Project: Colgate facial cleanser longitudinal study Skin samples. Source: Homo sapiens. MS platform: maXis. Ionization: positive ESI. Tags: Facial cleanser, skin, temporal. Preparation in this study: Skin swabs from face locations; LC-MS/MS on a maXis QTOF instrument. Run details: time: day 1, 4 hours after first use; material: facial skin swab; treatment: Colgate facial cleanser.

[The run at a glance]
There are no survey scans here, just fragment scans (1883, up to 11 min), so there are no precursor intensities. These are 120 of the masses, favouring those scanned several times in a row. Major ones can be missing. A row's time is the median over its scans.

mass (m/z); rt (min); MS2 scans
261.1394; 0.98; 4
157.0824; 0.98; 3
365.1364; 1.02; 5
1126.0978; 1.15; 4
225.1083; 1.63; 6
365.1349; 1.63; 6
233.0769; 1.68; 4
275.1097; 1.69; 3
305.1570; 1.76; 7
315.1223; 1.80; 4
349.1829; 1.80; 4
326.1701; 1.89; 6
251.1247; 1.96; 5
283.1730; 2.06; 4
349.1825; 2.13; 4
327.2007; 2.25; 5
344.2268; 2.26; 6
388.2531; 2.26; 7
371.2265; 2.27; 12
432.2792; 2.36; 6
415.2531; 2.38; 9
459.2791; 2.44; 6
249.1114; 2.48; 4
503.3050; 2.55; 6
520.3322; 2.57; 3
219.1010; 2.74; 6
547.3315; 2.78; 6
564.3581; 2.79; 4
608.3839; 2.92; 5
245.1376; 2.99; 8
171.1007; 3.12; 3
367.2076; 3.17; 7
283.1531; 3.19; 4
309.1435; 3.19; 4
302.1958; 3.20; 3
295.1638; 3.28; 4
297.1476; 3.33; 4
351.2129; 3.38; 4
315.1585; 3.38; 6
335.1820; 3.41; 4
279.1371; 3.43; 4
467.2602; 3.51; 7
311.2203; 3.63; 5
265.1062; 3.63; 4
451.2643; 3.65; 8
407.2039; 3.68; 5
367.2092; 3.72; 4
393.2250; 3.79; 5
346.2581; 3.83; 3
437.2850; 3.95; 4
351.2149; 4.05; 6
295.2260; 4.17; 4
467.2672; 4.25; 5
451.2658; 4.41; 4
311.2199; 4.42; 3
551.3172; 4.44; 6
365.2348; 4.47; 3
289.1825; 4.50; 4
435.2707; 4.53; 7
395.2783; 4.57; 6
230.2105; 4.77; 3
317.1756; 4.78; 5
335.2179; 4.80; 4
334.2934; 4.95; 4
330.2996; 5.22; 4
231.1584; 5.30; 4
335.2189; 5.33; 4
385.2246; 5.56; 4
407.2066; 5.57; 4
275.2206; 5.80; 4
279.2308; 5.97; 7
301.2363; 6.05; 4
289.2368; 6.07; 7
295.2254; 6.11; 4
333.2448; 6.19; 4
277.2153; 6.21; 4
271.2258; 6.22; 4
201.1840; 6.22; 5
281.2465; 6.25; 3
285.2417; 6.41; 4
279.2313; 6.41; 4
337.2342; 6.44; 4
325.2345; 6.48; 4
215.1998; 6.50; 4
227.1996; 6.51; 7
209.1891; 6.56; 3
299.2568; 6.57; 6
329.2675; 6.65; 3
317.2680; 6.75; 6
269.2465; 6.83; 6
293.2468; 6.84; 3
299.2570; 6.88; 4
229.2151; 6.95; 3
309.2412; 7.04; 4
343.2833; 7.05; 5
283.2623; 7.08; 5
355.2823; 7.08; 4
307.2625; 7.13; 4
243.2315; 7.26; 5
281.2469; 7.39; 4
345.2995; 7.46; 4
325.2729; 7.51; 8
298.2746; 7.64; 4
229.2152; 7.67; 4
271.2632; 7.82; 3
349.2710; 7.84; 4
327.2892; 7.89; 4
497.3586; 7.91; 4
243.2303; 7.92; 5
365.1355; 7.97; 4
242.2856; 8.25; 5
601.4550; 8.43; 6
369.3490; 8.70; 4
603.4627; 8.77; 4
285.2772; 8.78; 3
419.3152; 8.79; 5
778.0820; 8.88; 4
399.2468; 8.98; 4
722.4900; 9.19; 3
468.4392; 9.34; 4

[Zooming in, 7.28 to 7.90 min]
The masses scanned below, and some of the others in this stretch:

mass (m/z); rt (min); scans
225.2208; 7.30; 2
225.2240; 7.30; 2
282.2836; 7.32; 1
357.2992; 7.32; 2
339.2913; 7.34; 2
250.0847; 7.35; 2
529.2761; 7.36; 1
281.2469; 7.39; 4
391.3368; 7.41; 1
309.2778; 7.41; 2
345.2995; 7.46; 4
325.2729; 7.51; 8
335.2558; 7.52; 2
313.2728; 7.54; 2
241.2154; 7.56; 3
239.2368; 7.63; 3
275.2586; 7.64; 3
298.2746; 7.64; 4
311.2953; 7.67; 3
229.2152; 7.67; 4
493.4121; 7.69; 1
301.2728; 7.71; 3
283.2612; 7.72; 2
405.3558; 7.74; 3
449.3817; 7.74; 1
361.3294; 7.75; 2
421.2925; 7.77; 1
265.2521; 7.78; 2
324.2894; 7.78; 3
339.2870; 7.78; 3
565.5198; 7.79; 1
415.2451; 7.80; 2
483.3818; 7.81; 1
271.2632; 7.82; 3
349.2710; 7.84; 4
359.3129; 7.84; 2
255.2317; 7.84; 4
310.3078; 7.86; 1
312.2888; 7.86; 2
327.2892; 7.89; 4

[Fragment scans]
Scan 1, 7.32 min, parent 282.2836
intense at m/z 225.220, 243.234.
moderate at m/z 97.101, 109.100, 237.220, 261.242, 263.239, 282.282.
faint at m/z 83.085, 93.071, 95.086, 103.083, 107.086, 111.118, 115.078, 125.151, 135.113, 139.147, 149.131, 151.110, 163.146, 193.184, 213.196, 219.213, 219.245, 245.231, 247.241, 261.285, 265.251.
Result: No confident formula. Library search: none.

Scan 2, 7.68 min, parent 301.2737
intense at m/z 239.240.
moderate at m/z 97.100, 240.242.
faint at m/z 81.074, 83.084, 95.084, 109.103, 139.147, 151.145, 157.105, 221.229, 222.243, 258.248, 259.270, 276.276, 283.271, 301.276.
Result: Best ion formula, uncertain: C18H37O3+. This scan alone may not settle the call. Much of the strong signal is not assigned to this ion.

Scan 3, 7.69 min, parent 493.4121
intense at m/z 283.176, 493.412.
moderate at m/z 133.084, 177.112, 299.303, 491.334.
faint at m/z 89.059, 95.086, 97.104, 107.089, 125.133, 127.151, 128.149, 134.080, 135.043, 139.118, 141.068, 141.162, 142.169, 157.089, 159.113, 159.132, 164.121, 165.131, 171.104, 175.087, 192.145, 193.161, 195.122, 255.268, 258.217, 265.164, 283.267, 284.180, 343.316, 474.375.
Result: Best ion formula, uncertain: C27H57O7+. This scan alone may not settle the call.
Ranked candidates for C27H56O7 [M+H]+: CCCCCCCCCCCCCCCOCCOCCOCCOCCOCCOCCO, p=0.13 | none of these, p=0.87
Peak assignments: m/z 95.086 C7H11+ | m/z 125.133 C9H17+ | m/z 135.043 C8H7O2+ | m/z 195.122 C8H19O5+ | m/z 255.268 C17H35O+ | m/z 265.164 C12H25O6+ | m/z 283.176 C12H27O7+ | m/z 493.412 precursor

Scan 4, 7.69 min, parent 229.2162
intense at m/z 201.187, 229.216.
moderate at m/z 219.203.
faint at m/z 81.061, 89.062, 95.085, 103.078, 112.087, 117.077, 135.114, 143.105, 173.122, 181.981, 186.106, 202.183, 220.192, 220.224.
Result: Ion C14H29O2+, likely [M+H]+ of C14H28O2; structure open.

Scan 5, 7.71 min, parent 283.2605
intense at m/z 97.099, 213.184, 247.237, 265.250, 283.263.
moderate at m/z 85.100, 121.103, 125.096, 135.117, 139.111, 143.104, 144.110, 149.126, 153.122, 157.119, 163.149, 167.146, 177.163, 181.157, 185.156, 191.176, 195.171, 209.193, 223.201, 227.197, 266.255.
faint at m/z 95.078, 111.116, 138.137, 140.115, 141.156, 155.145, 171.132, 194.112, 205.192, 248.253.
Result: Best ion formula, uncertain: C18H35O2+.

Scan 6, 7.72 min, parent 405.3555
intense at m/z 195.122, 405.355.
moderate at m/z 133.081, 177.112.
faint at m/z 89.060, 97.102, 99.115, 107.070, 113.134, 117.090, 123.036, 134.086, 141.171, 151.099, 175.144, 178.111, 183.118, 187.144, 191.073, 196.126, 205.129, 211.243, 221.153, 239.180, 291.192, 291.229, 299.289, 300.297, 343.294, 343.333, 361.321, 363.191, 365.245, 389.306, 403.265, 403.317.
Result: Ion C23H49O5+, likely [M+H]+ of C23H48O5; structure open. This scan alone may not settle the call.
Ranked candidates for C23H48O5 [M+H]+: 2-[2-[2-(2-pentadecoxyethoxy)ethoxy]ethoxy]ethanol, CCCCCCCCCCCCCCCOCCOCCOCCOCCO, p=0.37 | CC(C)CCCC(C)CCCC(C)CCOCCOCCOCCOCCO, p=0.03 | none of these, p=0.60
Peak assignments: m/z 97.102 C7H13+ | m/z 107.070 C4H11O3+ | m/z 117.090 C6H13O2+ | m/z 195.122 C8H19O5+ | m/z 211.243 C15H31+ | m/z 405.355 precursor

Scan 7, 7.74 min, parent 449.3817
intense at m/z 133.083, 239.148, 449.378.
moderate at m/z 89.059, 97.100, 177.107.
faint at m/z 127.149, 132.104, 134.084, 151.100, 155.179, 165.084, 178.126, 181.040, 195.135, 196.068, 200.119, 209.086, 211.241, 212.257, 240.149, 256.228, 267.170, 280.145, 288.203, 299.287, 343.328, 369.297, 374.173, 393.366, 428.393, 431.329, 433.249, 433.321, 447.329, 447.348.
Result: Low-mass fragments fit 155.179 C11H23+, 97.100 C7H13+, 89.059 C4H9O2+. Possible markers: 89.059 (polyethylene glycol unit). No confident formula. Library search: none.

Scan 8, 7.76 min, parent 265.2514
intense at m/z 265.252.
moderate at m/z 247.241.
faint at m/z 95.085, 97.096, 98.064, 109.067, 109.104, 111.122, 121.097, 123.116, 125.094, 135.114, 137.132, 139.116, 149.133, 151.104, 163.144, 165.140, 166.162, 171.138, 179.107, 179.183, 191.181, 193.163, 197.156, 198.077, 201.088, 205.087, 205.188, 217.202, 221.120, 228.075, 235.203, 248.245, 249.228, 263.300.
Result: Composition C18H33O+; not identified further.

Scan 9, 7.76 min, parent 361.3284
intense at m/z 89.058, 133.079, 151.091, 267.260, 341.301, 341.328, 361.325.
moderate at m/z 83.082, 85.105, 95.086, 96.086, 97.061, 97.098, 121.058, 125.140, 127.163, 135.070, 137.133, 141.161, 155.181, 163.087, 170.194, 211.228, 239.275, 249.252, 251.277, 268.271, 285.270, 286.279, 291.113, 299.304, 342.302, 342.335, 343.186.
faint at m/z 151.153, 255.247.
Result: Low-mass fragments fit 137.133 C10H17+, 95.086 C7H11+. No confident formula. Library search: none.

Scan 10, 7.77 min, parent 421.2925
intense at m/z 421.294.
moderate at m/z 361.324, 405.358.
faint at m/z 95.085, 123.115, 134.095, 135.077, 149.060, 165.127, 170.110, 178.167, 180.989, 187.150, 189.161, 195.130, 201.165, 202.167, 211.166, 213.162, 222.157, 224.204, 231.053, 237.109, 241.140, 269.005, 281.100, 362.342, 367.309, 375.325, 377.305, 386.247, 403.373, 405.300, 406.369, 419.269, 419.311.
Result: Best ion formula, uncertain: C23H42NaO5+. Another ion of the same compound would help confirm this.

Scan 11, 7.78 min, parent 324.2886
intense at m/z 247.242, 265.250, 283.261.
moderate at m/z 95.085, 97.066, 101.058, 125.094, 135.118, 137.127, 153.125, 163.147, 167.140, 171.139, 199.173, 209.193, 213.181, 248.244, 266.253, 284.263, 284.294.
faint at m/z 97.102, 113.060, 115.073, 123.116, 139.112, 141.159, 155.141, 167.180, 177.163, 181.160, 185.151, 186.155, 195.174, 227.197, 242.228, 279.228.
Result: Composition C20H38NO2+; not identified further. This scan alone may not settle the call.
Peak assignments: m/z 95.085 C7H11+ | m/z 97.102 C7H13+ | m/z 113.060 C6H9O2+ | m/z 123.116 C9H15+ | m/z 135.118 C10H15+ | m/z 139.112 C9H15O+ | m/z 163.147 C12H19+ | m/z 167.180 C12H23+ | m/z 177.163 C13H21+ | m/z 181.160 C12H21O+ | m/z 195.174 C13H23O+ | m/z 247.242 C18H31+ (loss of C2H7NO2) | m/z 265.250 C18H33O+ (loss of C2H5NO) | m/z 283.261 C18H35O2+ (loss of C2H3N)

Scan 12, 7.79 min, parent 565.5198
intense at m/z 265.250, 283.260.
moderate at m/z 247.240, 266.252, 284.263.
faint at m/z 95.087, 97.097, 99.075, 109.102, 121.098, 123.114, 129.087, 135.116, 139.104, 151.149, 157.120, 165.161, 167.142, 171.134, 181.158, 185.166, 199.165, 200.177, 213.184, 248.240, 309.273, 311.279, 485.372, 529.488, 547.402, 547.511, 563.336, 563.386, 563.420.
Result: Composition C36H69O4+; not identified further. This scan alone may not settle the call.
Peak assignments: m/z 167.142 C11H19O+ | m/z 213.184 C13H25O2+ | m/z 247.240 C18H31+ | m/z 265.250 C18H33O+ | m/z 283.260 C18H35O2+ | m/z 547.511 C36H67O3+ (loss of H2O)

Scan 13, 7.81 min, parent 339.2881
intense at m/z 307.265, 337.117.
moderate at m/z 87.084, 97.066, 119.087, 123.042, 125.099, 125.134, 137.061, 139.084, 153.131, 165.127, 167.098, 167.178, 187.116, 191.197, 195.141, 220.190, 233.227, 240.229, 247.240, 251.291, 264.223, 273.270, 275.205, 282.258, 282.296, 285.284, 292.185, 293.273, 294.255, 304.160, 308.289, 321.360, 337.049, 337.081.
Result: Best ion formula, uncertain: C21H39O3+. This scan alone may not settle the call. Much of the strong signal is not assigned to this ion.

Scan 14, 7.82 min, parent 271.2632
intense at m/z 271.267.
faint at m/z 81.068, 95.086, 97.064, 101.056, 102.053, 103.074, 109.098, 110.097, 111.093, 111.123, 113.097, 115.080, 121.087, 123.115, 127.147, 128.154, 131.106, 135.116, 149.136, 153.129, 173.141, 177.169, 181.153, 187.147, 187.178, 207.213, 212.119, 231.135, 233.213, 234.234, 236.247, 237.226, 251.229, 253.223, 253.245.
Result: Low-mass fragments fit 127.147 C9H19+, 113.097 C7H13O+. No confident formula. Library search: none.

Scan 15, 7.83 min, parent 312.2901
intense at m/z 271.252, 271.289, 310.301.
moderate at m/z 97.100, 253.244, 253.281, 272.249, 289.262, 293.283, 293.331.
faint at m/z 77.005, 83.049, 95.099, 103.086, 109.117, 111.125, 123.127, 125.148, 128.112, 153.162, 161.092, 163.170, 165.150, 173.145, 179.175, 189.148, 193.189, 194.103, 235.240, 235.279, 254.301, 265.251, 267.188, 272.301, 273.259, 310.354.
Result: Best ion formula, uncertain: C19H38NO2+.

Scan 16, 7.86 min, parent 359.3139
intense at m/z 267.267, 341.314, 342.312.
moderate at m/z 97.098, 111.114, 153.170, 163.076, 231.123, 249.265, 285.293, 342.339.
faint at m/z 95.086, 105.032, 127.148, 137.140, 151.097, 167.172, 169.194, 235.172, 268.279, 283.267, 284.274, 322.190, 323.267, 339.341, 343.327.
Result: Composition C21H43O4+; not identified further. Much of the strong signal is not assigned to this ion.

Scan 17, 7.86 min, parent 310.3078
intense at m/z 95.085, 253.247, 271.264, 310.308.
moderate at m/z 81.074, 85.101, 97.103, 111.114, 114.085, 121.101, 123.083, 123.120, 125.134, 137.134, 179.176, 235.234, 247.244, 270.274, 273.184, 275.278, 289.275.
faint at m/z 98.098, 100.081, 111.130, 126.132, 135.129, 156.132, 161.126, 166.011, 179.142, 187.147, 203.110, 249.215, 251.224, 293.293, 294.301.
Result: Best ion formula, uncertain: C20H40NO+. This scan alone may not settle the call. Much of the strong signal is not assigned to this ion.

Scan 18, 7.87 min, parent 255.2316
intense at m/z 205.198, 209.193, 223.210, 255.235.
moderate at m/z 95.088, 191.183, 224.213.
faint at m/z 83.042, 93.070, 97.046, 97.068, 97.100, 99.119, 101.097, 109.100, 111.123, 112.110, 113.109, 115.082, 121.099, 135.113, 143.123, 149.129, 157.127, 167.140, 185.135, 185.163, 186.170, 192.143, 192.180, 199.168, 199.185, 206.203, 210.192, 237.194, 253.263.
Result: Low-mass fragments fit 97.100 C7H13+. No confident formula. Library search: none.

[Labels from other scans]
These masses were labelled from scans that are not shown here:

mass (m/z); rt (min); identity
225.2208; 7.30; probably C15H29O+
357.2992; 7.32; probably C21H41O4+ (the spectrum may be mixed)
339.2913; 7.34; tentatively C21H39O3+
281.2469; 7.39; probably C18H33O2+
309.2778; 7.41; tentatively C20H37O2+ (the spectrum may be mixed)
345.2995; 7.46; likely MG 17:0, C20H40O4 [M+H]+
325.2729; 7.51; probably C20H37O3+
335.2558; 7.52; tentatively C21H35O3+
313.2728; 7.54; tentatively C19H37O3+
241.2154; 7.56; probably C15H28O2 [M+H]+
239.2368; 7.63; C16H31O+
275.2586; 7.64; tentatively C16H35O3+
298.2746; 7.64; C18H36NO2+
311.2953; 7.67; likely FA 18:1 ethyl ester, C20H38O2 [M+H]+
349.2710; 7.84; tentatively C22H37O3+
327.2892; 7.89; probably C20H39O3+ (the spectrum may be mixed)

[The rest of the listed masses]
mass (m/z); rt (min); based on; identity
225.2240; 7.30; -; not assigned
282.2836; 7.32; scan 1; not assigned
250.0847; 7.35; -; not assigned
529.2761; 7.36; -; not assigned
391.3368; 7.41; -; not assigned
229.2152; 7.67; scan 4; probably C14H28O2 [M+H]+
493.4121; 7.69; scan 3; tentatively C27H57O7+
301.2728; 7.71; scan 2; tentatively C18H37O3+ (the spectrum may be mixed)
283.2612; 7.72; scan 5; tentatively C18H35O2+
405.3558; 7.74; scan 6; probably C23H48O5 [M+H]+
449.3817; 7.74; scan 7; not assigned
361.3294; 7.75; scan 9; not assigned
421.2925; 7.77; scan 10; tentatively C23H42NaO5+
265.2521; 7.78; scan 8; probably C18H33O+
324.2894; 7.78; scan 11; probably C20H38NO2+
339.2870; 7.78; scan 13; tentatively C21H39O3+ (the spectrum may be mixed)
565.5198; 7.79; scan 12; probably C36H69O4+
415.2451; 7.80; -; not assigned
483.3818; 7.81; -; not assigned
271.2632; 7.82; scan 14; not assigned
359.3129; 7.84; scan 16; probably C21H43O4+ (the spectrum may be mixed)
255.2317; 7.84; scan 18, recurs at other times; not assigned (perhaps background, or a peak's tail)
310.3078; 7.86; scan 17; tentatively C20H40NO+ (the spectrum may be mixed)
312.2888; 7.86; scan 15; tentatively C19H38NO2+